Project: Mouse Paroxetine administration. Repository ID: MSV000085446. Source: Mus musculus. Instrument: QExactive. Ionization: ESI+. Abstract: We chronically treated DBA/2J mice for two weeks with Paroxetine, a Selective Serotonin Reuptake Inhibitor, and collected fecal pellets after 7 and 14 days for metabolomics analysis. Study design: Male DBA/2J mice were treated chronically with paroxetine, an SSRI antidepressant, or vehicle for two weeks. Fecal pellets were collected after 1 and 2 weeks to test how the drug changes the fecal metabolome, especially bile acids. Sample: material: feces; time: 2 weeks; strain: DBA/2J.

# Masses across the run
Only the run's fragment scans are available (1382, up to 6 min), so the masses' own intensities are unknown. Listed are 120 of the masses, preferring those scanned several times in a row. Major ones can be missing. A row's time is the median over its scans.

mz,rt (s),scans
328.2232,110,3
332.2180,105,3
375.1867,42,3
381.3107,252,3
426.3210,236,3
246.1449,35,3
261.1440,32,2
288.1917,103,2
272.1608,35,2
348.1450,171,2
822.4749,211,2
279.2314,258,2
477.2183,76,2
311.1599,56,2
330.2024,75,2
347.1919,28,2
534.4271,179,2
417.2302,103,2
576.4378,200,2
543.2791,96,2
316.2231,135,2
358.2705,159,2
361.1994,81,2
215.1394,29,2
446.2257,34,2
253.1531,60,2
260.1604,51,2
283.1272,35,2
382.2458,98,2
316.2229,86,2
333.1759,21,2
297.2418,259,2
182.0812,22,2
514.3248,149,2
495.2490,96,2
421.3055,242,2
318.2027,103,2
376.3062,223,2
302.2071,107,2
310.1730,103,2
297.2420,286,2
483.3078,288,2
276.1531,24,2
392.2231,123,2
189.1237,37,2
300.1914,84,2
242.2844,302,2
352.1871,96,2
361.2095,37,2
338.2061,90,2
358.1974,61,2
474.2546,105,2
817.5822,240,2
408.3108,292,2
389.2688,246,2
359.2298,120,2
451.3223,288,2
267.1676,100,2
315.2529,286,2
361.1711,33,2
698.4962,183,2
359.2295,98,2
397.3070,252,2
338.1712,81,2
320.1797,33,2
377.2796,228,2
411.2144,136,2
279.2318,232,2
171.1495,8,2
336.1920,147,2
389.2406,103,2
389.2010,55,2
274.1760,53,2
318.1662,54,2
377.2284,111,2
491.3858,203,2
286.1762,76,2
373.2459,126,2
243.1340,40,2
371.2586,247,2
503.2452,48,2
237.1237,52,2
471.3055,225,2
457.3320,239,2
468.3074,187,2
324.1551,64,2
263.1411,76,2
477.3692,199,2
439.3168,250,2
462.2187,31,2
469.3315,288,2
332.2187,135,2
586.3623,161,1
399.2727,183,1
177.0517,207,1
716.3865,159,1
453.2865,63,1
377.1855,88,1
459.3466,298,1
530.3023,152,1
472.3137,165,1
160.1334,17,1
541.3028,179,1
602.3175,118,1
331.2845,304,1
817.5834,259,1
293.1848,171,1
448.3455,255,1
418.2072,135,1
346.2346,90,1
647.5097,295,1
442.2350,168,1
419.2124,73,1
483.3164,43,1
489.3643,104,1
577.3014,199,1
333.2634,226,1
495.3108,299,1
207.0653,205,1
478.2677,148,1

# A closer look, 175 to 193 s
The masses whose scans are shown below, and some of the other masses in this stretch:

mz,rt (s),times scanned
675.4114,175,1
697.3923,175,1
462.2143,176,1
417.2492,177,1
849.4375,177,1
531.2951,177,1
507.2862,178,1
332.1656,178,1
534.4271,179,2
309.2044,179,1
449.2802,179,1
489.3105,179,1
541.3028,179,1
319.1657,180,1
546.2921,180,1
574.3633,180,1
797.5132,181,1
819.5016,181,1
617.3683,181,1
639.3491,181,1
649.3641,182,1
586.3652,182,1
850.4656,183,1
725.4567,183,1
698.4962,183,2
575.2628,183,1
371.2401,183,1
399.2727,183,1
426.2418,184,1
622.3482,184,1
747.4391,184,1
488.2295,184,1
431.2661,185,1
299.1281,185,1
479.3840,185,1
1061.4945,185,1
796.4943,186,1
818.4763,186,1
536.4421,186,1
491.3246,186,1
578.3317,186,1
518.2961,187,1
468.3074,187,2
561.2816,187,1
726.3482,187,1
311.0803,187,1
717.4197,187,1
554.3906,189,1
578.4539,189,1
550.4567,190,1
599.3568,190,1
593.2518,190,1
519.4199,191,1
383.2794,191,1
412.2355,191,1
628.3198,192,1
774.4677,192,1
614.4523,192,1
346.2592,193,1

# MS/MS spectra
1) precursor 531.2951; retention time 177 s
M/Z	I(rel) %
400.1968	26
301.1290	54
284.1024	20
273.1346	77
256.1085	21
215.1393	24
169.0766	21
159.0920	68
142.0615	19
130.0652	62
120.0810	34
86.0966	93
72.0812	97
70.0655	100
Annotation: C26H39N6O6+; most likely C26H38N6O6 as [M+H]+. No structure assigned. (p = 0.80).
Peaks: m/z 70.0655 C4H8N+; m/z 72.0812 C4H10N+; m/z 86.0966 C5H12N+; m/z 130.0652 C9H8N+; m/z 142.0615 C5H8N3O2+; m/z 159.0920 C10H11N2+; m/z 169.0766 C11H9N2+; m/z 215.1393 C10H19N2O3+; m/z 256.1085 C14H14N3O2+; m/z 284.1024 C15H14N3O3+; m/z 301.1290 C15H17N4O3+; m/z 400.1968 C20H26N5O4+
Ranked candidates for C26H38N6O6 [M+H]+: CCC(C)C(NC(=O)C(NC(=O)C(Cc1c[nH]c2ccccc12)NC(=O)C(N)CC(N)=O)C(C)C)C(=O)O (in silico), p=0.07; CC(C)CC(NC(=O)C(NC(=O)C(Cc1c[nH]c2ccccc12)NC(=O)C(N)CC(N)=O)C(C)C)C(=O)O (in silico), p=0.04; not listed, p=0.89

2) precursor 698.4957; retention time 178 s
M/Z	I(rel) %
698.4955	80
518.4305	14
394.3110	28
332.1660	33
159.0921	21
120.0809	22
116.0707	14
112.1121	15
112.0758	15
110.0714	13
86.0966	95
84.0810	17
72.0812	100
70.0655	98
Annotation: Mass differences fit C6H12O6 to 518.4305. Low-mass fragments fit 159.0921 C10H11N2+, 116.0707 C5H10NO2+, 112.1121 C7H14N+, 112.0758 C6H10NO+, 110.0714 C5H8N3+, 86.0966 C5H12N+, 84.0810 C5H10N+, 72.0812 C4H10N+, 70.0655 C4H8N+. Often a marker: 159.0921 (tryptophan immonium), 86.0966 (leucine or isoleucine immonium), 84.0810 (lysine or pipecolate immonium); isomers are possible. Formula candidates: C37H68N3O9+ 0.14. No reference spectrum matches.

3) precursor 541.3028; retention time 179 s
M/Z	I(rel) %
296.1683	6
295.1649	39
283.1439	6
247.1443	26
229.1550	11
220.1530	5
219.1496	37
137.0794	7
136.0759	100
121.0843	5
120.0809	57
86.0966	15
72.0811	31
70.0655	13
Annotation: C29H41N4O6+; most likely C29H40N4O6 as [M+H]+. No structure assigned. (p = 0.92).
Peaks: m/z 70.0655 C4H8N+; m/z 72.0811 C4H10N+; m/z 86.0966 C5H12N+; m/z 136.0759 C8H10NO+; m/z 219.1496 C13H19N2O+; m/z 229.1550 C11H21N2O3+; m/z 247.1443 C14H19N2O2+; m/z 283.1439 C17H19N2O2+; m/z 295.1649 C15H23N2O4+
Ranked candidates for C29H40N4O6 [M+H]+: CCC(C)C(NC(=O)C(Cc1ccc(O)cc1)NC(=O)C(Cc1ccccc1)NC(=O)C(N)C(C)C)C(=O)O (in silico), p=0.12; not listed, p=0.88

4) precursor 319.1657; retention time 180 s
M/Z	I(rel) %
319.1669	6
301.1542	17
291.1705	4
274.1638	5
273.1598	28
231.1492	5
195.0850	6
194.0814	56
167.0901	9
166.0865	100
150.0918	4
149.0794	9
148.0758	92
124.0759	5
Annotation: C17H23N2O4+; most likely C17H22N2O4 as [M+H]+. No structure assigned. (p = 0.96).
Peaks: m/z 124.0759 C7H10NO+; m/z 148.0758 C9H10NO+; m/z 150.0918 C9H12NO+; m/z 166.0865 C9H12NO2+; m/z 194.0814 C10H12NO3+; m/z 231.1492 C14H19N2O+ (C3H4O3 lost); m/z 273.1598 C16H21N2O2+ (CH2O2 lost); m/z 291.1705 C16H23N2O3+ (CO lost); m/z 301.1542 C17H21N2O3+ (H2O lost); m/z 319.1669 precursor

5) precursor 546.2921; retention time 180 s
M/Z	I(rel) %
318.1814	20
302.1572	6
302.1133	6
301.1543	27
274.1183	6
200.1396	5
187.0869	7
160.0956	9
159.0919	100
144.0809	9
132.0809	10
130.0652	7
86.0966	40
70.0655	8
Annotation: C27H40N5O7+; most likely C27H39N5O7 as [M+H]+. No structure assigned. (p = 0.99). Class: Polypeptides.
Peaks: m/z 70.0655 C4H8N+; m/z 86.0966 C5H12N+; m/z 130.0652 C9H8N+; m/z 132.0809 C9H10N+; m/z 144.0809 C10H10N+; m/z 159.0919 C10H11N2+; m/z 187.0869 C11H11N2O+; m/z 200.1396 C9H18N3O2+; m/z 274.1183 C14H16N3O3+; m/z 301.1543 C17H21N2O3+; m/z 302.1133 C15H16N3O4+; m/z 318.1814 C17H24N3O3+

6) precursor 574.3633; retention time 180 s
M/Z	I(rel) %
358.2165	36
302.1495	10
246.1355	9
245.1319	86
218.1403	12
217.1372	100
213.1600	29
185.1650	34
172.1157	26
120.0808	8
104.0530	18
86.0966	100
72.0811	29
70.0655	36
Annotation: C27H52N5O6S+; most likely C27H51N5O6S as [M+H]+. No structure assigned. (p = 0.98). Class: Carboxylic acids and derivatives.
Peaks: m/z 70.0655 C4H8N+; m/z 72.0811 C4H10N+; m/z 86.0966 C5H12N+; m/z 104.0530 C4H10NS+; m/z 172.1157 C9H18NS+; m/z 185.1650 C10H21N2O+; m/z 213.1600 C11H21N2O2+; m/z 217.1372 C10H21N2OS+; m/z 358.2165 C17H32N3O3S+

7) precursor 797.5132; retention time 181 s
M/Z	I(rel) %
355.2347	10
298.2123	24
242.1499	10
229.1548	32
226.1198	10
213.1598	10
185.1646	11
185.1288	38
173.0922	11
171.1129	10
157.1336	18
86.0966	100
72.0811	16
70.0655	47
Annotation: C38H69N8O10+; most likely C38H68N8O10 as [M+H]+. No structure assigned. (p = 0.91).
Peaks: m/z 70.0655 C4H8N+; m/z 72.0811 C4H10N+; m/z 86.0966 C5H12N+; m/z 157.1336 C8H17N2O+; m/z 171.1129 C8H15N2O2+; m/z 173.0922 C7H13N2O3+; m/z 185.1288 C9H17N2O2+; m/z 185.1646 C10H21N2O+; m/z 213.1598 C11H21N2O2+; m/z 226.1198 C10H16N3O3+; m/z 229.1548 C11H21N2O3+; m/z 242.1499 C11H20N3O3+; m/z 298.2123 C15H28N3O3+

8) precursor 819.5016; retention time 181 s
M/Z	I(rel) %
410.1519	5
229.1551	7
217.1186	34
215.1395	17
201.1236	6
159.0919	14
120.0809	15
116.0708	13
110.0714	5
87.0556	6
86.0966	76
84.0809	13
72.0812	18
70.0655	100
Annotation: Low-mass fragments fit 159.0919 C10H11N2+, 116.0708 C5H10NO2+, 87.0556 C3H7N2O+, 86.0966 C5H12N+, 84.0809 C5H10N+, 72.0812 C4H10N+, 70.0655 C4H8N+. Often a marker: 86.0966 (leucine or isoleucine immonium), 70.0655 (proline immonium); isomers are possible. Formula: undetermined. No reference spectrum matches.

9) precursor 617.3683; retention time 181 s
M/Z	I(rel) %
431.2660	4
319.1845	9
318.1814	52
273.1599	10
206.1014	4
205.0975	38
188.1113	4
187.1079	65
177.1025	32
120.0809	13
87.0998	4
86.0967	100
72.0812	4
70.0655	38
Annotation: C31H49N6O7+; most likely C31H48N6O7 as [M+H]+. No structure assigned. (p = 0.96). Class: Polypeptides.
Peaks: m/z 70.0655 C4H8N+; m/z 72.0812 C4H10N+; m/z 86.0967 C5H12N+; m/z 177.1025 C10H13N2O+; m/z 187.1079 C8H15N2O3+; m/z 205.0975 C11H13N2O2+; m/z 273.1599 C16H21N2O2+; m/z 318.1814 C17H24N3O3+; m/z 431.2660 C23H35N4O4+

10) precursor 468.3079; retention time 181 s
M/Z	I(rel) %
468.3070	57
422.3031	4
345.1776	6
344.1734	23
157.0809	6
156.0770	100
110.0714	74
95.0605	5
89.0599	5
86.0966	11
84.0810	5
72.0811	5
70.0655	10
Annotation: C24H42N3O6+; most likely C24H41N3O6 as [M+H]+. No structure assigned. (p = 0.81). Class: Carboxylic acids and derivatives. This scan alone may not settle the call.
Peaks: m/z 70.0655 C4H8N+; m/z 72.0811 C4H10N+; m/z 84.0810 C5H10N+; m/z 86.0966 C5H12N+; m/z 95.0605 C5H7N2+; m/z 110.0714 C5H8N3+; m/z 156.0770 C6H10N3O2+; m/z 422.3031 C23H40N3O4+ (CH2O2 lost); m/z 468.3070 precursor

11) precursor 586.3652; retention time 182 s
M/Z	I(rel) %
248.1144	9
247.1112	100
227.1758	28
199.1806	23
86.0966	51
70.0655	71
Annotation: C28H52N5O6S+; most likely C28H51N5O6S as [M+H]+. No structure assigned. (p = 0.99). Class: Polypeptides.
Peaks: m/z 70.0655 C4H8N+; m/z 86.0966 C5H12N+; m/z 199.1806 C11H23N2O+; m/z 227.1758 C12H23N2O2+

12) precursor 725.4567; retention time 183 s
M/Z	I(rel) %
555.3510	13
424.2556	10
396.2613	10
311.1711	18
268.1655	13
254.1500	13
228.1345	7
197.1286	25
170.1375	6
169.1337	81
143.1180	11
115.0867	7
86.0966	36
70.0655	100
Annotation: C34H61N8O9+; most likely C34H60N8O9 as [M+H]+. No structure assigned. (p = 0.97).
Peaks: m/z 70.0655 C4H8N+; m/z 86.0966 C5H12N+; m/z 115.0867 C5H11N2O+; m/z 143.1180 C7H15N2O+; m/z 169.1337 C9H17N2O+; m/z 197.1286 C10H17N2O2+; m/z 228.1345 C10H18N3O3+; m/z 254.1500 C12H20N3O3+; m/z 268.1655 C13H22N3O3+

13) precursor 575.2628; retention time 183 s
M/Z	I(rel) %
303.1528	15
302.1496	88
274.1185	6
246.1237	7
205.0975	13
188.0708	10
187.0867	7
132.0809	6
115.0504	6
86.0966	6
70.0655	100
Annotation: Composition C30H35N6O6+; not identified further. (p = 0.98).
Peaks: m/z 70.0655 C4H8N+; m/z 86.0966 C5H12N+; m/z 115.0504 C4H7N2O2+; m/z 132.0809 C9H10N+; m/z 187.0867 C11H11N2O+; m/z 188.0708 C11H10NO2+; m/z 205.0975 C11H13N2O2+; m/z 246.1237 C13H16N3O2+; m/z 274.1185 C14H16N3O3+; m/z 302.1496 C16H20N3O3+

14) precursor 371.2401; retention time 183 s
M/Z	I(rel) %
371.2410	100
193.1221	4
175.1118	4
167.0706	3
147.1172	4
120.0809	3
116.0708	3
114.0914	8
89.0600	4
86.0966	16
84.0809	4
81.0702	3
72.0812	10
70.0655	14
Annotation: Low-mass fragments fit 147.1172 C11H15+, 116.0708 C5H10NO2+, 114.0914 C6H12NO+, 89.0600 C4H9O2+, 86.0966 C5H12N+, 84.0809 C5H10N+, 81.0702 C6H9+, 72.0812 C4H10N+, 70.0655 C4H8N+. Often a marker: 89.0600 (polyethylene glycol unit), 86.0966 (leucine or isoleucine immonium), 84.0809 (lysine or pipecolate immonium); isomers are possible. Formula: undetermined. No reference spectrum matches.

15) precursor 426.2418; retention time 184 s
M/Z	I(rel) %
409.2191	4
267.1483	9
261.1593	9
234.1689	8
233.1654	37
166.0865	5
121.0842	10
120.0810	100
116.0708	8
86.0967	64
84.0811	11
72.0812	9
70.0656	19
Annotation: C24H32N3O4+; most likely C24H31N3O4 as [M+H]+. No structure assigned. (p = 0.99).
Peaks: m/z 70.0656 C4H8N+; m/z 72.0812 C4H10N+; m/z 84.0811 C5H10N+; m/z 86.0967 C5H12N+; m/z 116.0708 C5H10NO2+; m/z 166.0865 C9H12NO2+; m/z 233.1654 C14H21N2O+; m/z 261.1593 C15H21N2O2+; m/z 267.1483 C17H19N2O+
Ranked candidates for C24H31N3O4 [M+H]+: Ile-Phe-Phe, CCC(C)C(N)C(=O)NC(Cc1ccccc1)C(=O)NC(Cc1ccccc1)C(=O)O, p=0.44; Leu-Phe-Phe, CC(C)CC(N)C(=O)NC(Cc1ccccc1)C(=O)NC(Cc1ccccc1)C(=O)O, p=0.09; not listed, p=0.47

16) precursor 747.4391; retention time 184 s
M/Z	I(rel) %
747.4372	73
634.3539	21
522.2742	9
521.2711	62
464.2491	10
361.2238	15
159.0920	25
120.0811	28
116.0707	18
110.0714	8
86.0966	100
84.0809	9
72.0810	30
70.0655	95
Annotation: Elutes with scan 12, and the two masses fit one molecule, C34H60N8O9, as [M+H]+ there and [M+Na]+ here. So this ion is probably C34H60N8NaO9+.
Peaks: m/z 70.0655 C4H8N+; m/z 72.0810 C4H10N+; m/z 84.0809 C5H10N+; m/z 86.0966 C5H12N+; m/z 110.0714 C5H8N3+; m/z 116.0707 C5H10NO2+; m/z 159.0920 C10H11N2+; m/z 747.4372 precursor

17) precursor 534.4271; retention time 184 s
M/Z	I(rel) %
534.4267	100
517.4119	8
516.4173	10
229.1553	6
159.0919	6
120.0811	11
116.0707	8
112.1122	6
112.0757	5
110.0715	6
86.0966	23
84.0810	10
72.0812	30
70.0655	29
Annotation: Tentative composition C31H56N3O4+. (p = 0.53).
Peaks: m/z 70.0655 C4H8N+; m/z 72.0812 C4H10N+; m/z 84.0810 C5H10N+; m/z 86.0966 C5H12N+; m/z 110.0715 C5H8N3+; m/z 112.0757 C6H10NO+; m/z 112.1122 C7H14N+; m/z 116.0707 C5H10NO2+; m/z 159.0919 C10H11N2+; m/z 229.1553 C11H21N2O3+; m/z 516.4173 C31H54N3O3+ (H2O lost); m/z 534.4267 precursor

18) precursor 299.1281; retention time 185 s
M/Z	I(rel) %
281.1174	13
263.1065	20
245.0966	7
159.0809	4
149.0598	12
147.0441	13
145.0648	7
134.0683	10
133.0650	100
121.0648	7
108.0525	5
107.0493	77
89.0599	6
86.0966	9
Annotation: C18H18O4, seen as [M+H]+. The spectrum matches Enterolactone, O=C1OCC(Cc2cccc(O)c2)C1Cc1cccc(O)c1 (MSI level 2).
Peaks: m/z 107.0493 C7H7O+; m/z 121.0648 C8H9O+; m/z 133.0650 C9H9O+; m/z 145.0648 C10H9O+; m/z 149.0598 C9H9O2+; m/z 159.0809 C11H11O+; m/z 245.0966 C18H13O+ (3 H2O lost); m/z 263.1065 C18H15O2+ (2 H2O lost); m/z 281.1174 C18H17O3+ (H2O lost)

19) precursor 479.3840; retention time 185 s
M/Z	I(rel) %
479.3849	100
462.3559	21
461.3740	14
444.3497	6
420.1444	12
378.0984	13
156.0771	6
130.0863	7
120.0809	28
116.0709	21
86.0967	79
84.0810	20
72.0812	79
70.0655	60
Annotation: C28H51N2O4+; most likely C28H50N2O4 as [M+H]+. No structure assigned. (p = 0.88).
Peaks: m/z 70.0655 C4H8N+; m/z 72.0812 C4H10N+; m/z 84.0810 C5H10N+; m/z 86.0967 C5H12N+; m/z 116.0709 C5H10NO2+; m/z 130.0863 C6H12NO2+; m/z 444.3497 C28H46NO3+ (H2O + NH3 lost); m/z 461.3740 C28H49N2O3+ (H2O lost); m/z 479.3849 precursor
Ranked candidates for C28H50N2O4 [M+H]+: CC(CCC(=O)NCCCCN)C1CCC2C3C(O)C(O)C4CC(O)CCC4(C)C3CCC12C (in silico), p=0.15; not listed, p=0.85

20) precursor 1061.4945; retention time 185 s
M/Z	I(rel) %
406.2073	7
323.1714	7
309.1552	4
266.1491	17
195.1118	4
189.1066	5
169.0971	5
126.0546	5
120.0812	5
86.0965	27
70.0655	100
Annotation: Low-mass fragments fit 86.0965 C5H12N+, 70.0655 C4H8N+. Often a marker: 86.0965 (leucine or isoleucine immonium), 70.0655 (proline immonium); isomers are possible. Formula: undetermined. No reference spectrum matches.

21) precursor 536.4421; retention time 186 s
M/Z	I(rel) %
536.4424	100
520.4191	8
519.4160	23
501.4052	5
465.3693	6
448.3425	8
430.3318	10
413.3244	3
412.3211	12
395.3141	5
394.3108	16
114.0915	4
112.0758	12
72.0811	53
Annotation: C31H58N3O4+; most likely C31H57N3O4 as [M+H]+. No structure assigned. (p = 0.95). Class: Steroids and steroid derivatives.
Peaks: m/z 72.0811 C4H10N+; m/z 112.0758 C6H10NO+; m/z 114.0915 C6H12NO+; m/z 448.3425 C27H46NO4+ (C4H12N2 lost); m/z 465.3693 C27H49N2O4+ (C4H9N lost); m/z 501.4052 C31H53N2O3+ (H2O + NH3 lost); m/z 519.4160 C31H55N2O4+ (NH3 lost); m/z 536.4424 precursor

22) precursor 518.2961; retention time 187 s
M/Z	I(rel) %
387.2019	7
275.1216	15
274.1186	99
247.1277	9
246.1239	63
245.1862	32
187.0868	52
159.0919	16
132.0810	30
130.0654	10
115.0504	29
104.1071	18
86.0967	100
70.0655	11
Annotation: C26H40N5O6+; most likely C26H39N5O6 as [M+H]+. No structure assigned. (p = 1.00). Class: Polypeptides.
Peaks: m/z 70.0655 C4H8N+; m/z 86.0967 C5H12N+; m/z 104.1071 C5H14NO+; m/z 115.0504 C4H7N2O2+; m/z 130.0654 C9H8N+; m/z 132.0810 C9H10N+; m/z 159.0919 C10H11N2+; m/z 187.0868 C11H11N2O+; m/z 245.1862 C12H25N2O3+; m/z 246.1239 C13H16N3O2+; m/z 274.1186 C14H16N3O3+; m/z 387.2019 C20H27N4O4+

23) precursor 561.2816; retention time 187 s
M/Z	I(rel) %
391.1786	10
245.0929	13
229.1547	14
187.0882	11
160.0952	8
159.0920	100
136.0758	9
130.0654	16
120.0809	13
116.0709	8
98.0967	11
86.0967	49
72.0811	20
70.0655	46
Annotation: C30H37N6O5+; most likely C30H36N6O5 as [M+H]+. No structure assigned. (p = 0.96). Class: Polypeptides.
Peaks: m/z 70.0655 C4H8N+; m/z 72.0811 C4H10N+; m/z 86.0967 C5H12N+; m/z 98.0967 C6H12N+; m/z 116.0709 C5H10NO2+; m/z 130.0654 C9H8N+; m/z 136.0758 C8H10NO+; m/z 159.0920 C10H11N2+; m/z 229.1547 C11H21N2O3+; m/z 245.0929 C13H13N2O3+

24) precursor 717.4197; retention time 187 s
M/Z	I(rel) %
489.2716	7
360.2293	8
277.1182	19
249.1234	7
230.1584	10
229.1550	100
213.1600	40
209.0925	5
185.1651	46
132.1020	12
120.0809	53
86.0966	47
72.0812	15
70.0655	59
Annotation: C36H57N6O9+; most likely C36H56N6O9 as [M+H]+. No structure assigned. (p = 0.99). Class: Polypeptides.
Peaks: m/z 70.0655 C4H8N+; m/z 72.0812 C4H10N+; m/z 86.0966 C5H12N+; m/z 132.1020 C6H14NO2+; m/z 185.1651 C10H21N2O+; m/z 209.0925 C10H13N2O3+; m/z 213.1600 C11H21N2O2+; m/z 229.1550 C11H21N2O3+; m/z 249.1234 C13H17N2O3+; m/z 277.1182 C14H17N2O4+; m/z 360.2293 C20H30N3O3+; m/z 489.2716 C25H37N4O6+

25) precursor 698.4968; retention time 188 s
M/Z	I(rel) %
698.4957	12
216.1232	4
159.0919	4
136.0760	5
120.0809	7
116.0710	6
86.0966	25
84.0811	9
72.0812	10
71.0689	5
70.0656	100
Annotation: Low-mass fragments fit 116.0710 C5H10NO2+, 86.0966 C5H12N+, 84.0811 C5H10N+, 72.0812 C4H10N+, 70.0656 C4H8N+. Often a marker: 86.0966 (leucine or isoleucine immonium), 70.0656 (proline immonium); isomers are possible. Formula: undetermined. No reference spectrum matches.

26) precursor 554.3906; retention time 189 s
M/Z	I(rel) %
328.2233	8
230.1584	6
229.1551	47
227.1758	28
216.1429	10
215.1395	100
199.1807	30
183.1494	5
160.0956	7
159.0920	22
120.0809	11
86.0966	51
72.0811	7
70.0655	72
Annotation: C28H52N5O6+; most likely C28H51N5O6 as [M+H]+. No structure assigned. (p = 0.97). Class: Polypeptides.
Peaks: m/z 70.0655 C4H8N+; m/z 72.0811 C4H10N+; m/z 86.0966 C5H12N+; m/z 159.0920 C10H11N2+; m/z 183.1494 C10H19N2O+; m/z 199.1807 C11H23N2O+; m/z 215.1395 C10H19N2O3+; m/z 227.1758 C12H23N2O2+; m/z 229.1551 C11H21N2O3+; m/z 328.2233 C16H30N3O4+

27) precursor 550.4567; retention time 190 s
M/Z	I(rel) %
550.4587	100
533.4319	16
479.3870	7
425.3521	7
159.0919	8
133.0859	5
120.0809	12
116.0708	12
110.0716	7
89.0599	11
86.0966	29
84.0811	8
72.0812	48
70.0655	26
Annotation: Tentative composition C32H60N3O4+. (p = 0.57).
Peaks: m/z 70.0655 C4H8N+; m/z 72.0812 C4H10N+; m/z 84.0811 C5H10N+; m/z 86.0966 C5H12N+; m/z 110.0716 C5H8N3+; m/z 116.0708 C5H10NO2+; m/z 159.0919 C10H11N2+; m/z 533.4319 C32H57N2O4+ (NH3 lost); m/z 550.4587 precursor

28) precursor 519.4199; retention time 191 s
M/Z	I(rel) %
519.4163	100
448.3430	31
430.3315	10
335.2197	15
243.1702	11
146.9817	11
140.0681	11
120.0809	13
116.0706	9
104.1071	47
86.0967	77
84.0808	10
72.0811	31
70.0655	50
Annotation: Low-mass fragments fit 116.0706 C5H10NO2+, 104.1071 C5H14NO+, 86.0967 C5H12N+, 84.0808 C5H10N+, 72.0811 C4H10N+, 70.0655 C4H8N+. Often a marker: 104.1071 (choline), 86.0967 (leucine or isoleucine immonium), 70.0655 (proline immonium); isomers are possible. Formula: undetermined. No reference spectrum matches.

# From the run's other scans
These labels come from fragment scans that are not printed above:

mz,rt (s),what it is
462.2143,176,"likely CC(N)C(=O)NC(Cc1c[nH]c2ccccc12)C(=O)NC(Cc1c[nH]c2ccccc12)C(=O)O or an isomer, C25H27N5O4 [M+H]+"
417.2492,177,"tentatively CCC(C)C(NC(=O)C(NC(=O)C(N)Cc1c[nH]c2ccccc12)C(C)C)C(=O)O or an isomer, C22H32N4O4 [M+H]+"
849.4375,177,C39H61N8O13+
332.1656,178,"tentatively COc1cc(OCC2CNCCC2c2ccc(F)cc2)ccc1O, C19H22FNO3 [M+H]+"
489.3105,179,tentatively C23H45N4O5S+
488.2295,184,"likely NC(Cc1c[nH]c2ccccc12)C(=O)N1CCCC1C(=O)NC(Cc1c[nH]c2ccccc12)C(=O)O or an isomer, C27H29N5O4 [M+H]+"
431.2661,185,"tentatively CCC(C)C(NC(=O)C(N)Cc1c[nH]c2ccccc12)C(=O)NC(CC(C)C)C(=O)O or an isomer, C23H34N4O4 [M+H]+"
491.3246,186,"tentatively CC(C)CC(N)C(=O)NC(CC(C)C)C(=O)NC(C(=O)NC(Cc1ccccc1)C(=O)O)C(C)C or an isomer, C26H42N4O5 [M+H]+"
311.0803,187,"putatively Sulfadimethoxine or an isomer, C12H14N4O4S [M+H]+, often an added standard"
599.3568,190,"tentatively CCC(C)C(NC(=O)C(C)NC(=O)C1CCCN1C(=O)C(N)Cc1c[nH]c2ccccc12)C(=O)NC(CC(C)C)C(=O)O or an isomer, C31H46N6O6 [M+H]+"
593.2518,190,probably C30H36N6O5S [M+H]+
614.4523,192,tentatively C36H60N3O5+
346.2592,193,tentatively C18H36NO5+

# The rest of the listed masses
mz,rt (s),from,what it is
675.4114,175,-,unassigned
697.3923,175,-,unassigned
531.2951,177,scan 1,probably C26H38N6O6 [M+H]+
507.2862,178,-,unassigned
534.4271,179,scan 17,tentatively C31H56N3O4+
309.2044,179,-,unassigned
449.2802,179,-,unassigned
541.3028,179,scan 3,probably C29H40N4O6 [M+H]+
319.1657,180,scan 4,probably C17H22N2O4 [M+H]+
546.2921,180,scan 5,probably C27H39N5O7 [M+H]+
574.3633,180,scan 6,probably C27H51N5O6S [M+H]+
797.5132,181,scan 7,probably C38H68N8O10 [M+H]+
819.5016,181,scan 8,unassigned
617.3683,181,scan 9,probably C31H48N6O7 [M+H]+
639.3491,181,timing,probably [M+Na]+ of the molecule that gives 617.3683 (C31H48N6O7)
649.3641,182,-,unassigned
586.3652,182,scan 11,probably C28H51N5O6S [M+H]+
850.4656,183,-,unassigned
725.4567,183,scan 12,probably C34H60N8O9 [M+H]+
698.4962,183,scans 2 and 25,unassigned
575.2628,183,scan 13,C30H35N6O6+
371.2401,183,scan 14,unassigned
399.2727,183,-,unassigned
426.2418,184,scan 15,probably C24H31N3O4 [M+H]+
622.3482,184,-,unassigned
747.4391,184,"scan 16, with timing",probably [M+Na]+ of the molecule that gives 725.4567 (C34H60N8O9)
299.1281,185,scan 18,"putatively Enterolactone, C18H18O4 [M+H]+"
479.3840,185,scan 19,probably C28H50N2O4 [M+H]+
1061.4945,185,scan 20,unassigned
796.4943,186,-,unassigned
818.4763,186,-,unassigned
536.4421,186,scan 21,probably C31H57N3O4 [M+H]+
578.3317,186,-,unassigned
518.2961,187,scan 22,probably C26H39N5O6 [M+H]+
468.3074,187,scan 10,probably C24H41N3O6 [M+H]+
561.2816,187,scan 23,probably C30H36N6O5 [M+H]+
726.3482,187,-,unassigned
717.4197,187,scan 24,probably C36H56N6O9 [M+H]+
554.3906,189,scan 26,probably C28H51N5O6 [M+H]+
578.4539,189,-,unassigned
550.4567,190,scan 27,tentatively C32H60N3O4+
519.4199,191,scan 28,unassigned
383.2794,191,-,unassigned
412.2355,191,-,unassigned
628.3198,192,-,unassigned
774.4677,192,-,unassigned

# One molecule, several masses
- At 181 s, 2 masses probably come from one molecule, C31H48N6O7: 617.3683 [M+H]+ and 639.3491 [M+Na]+.
- At 183 s, 2 masses probably come from one molecule, C34H60N8O9: 725.4567 [M+H]+ and 747.4391 [M+Na]+.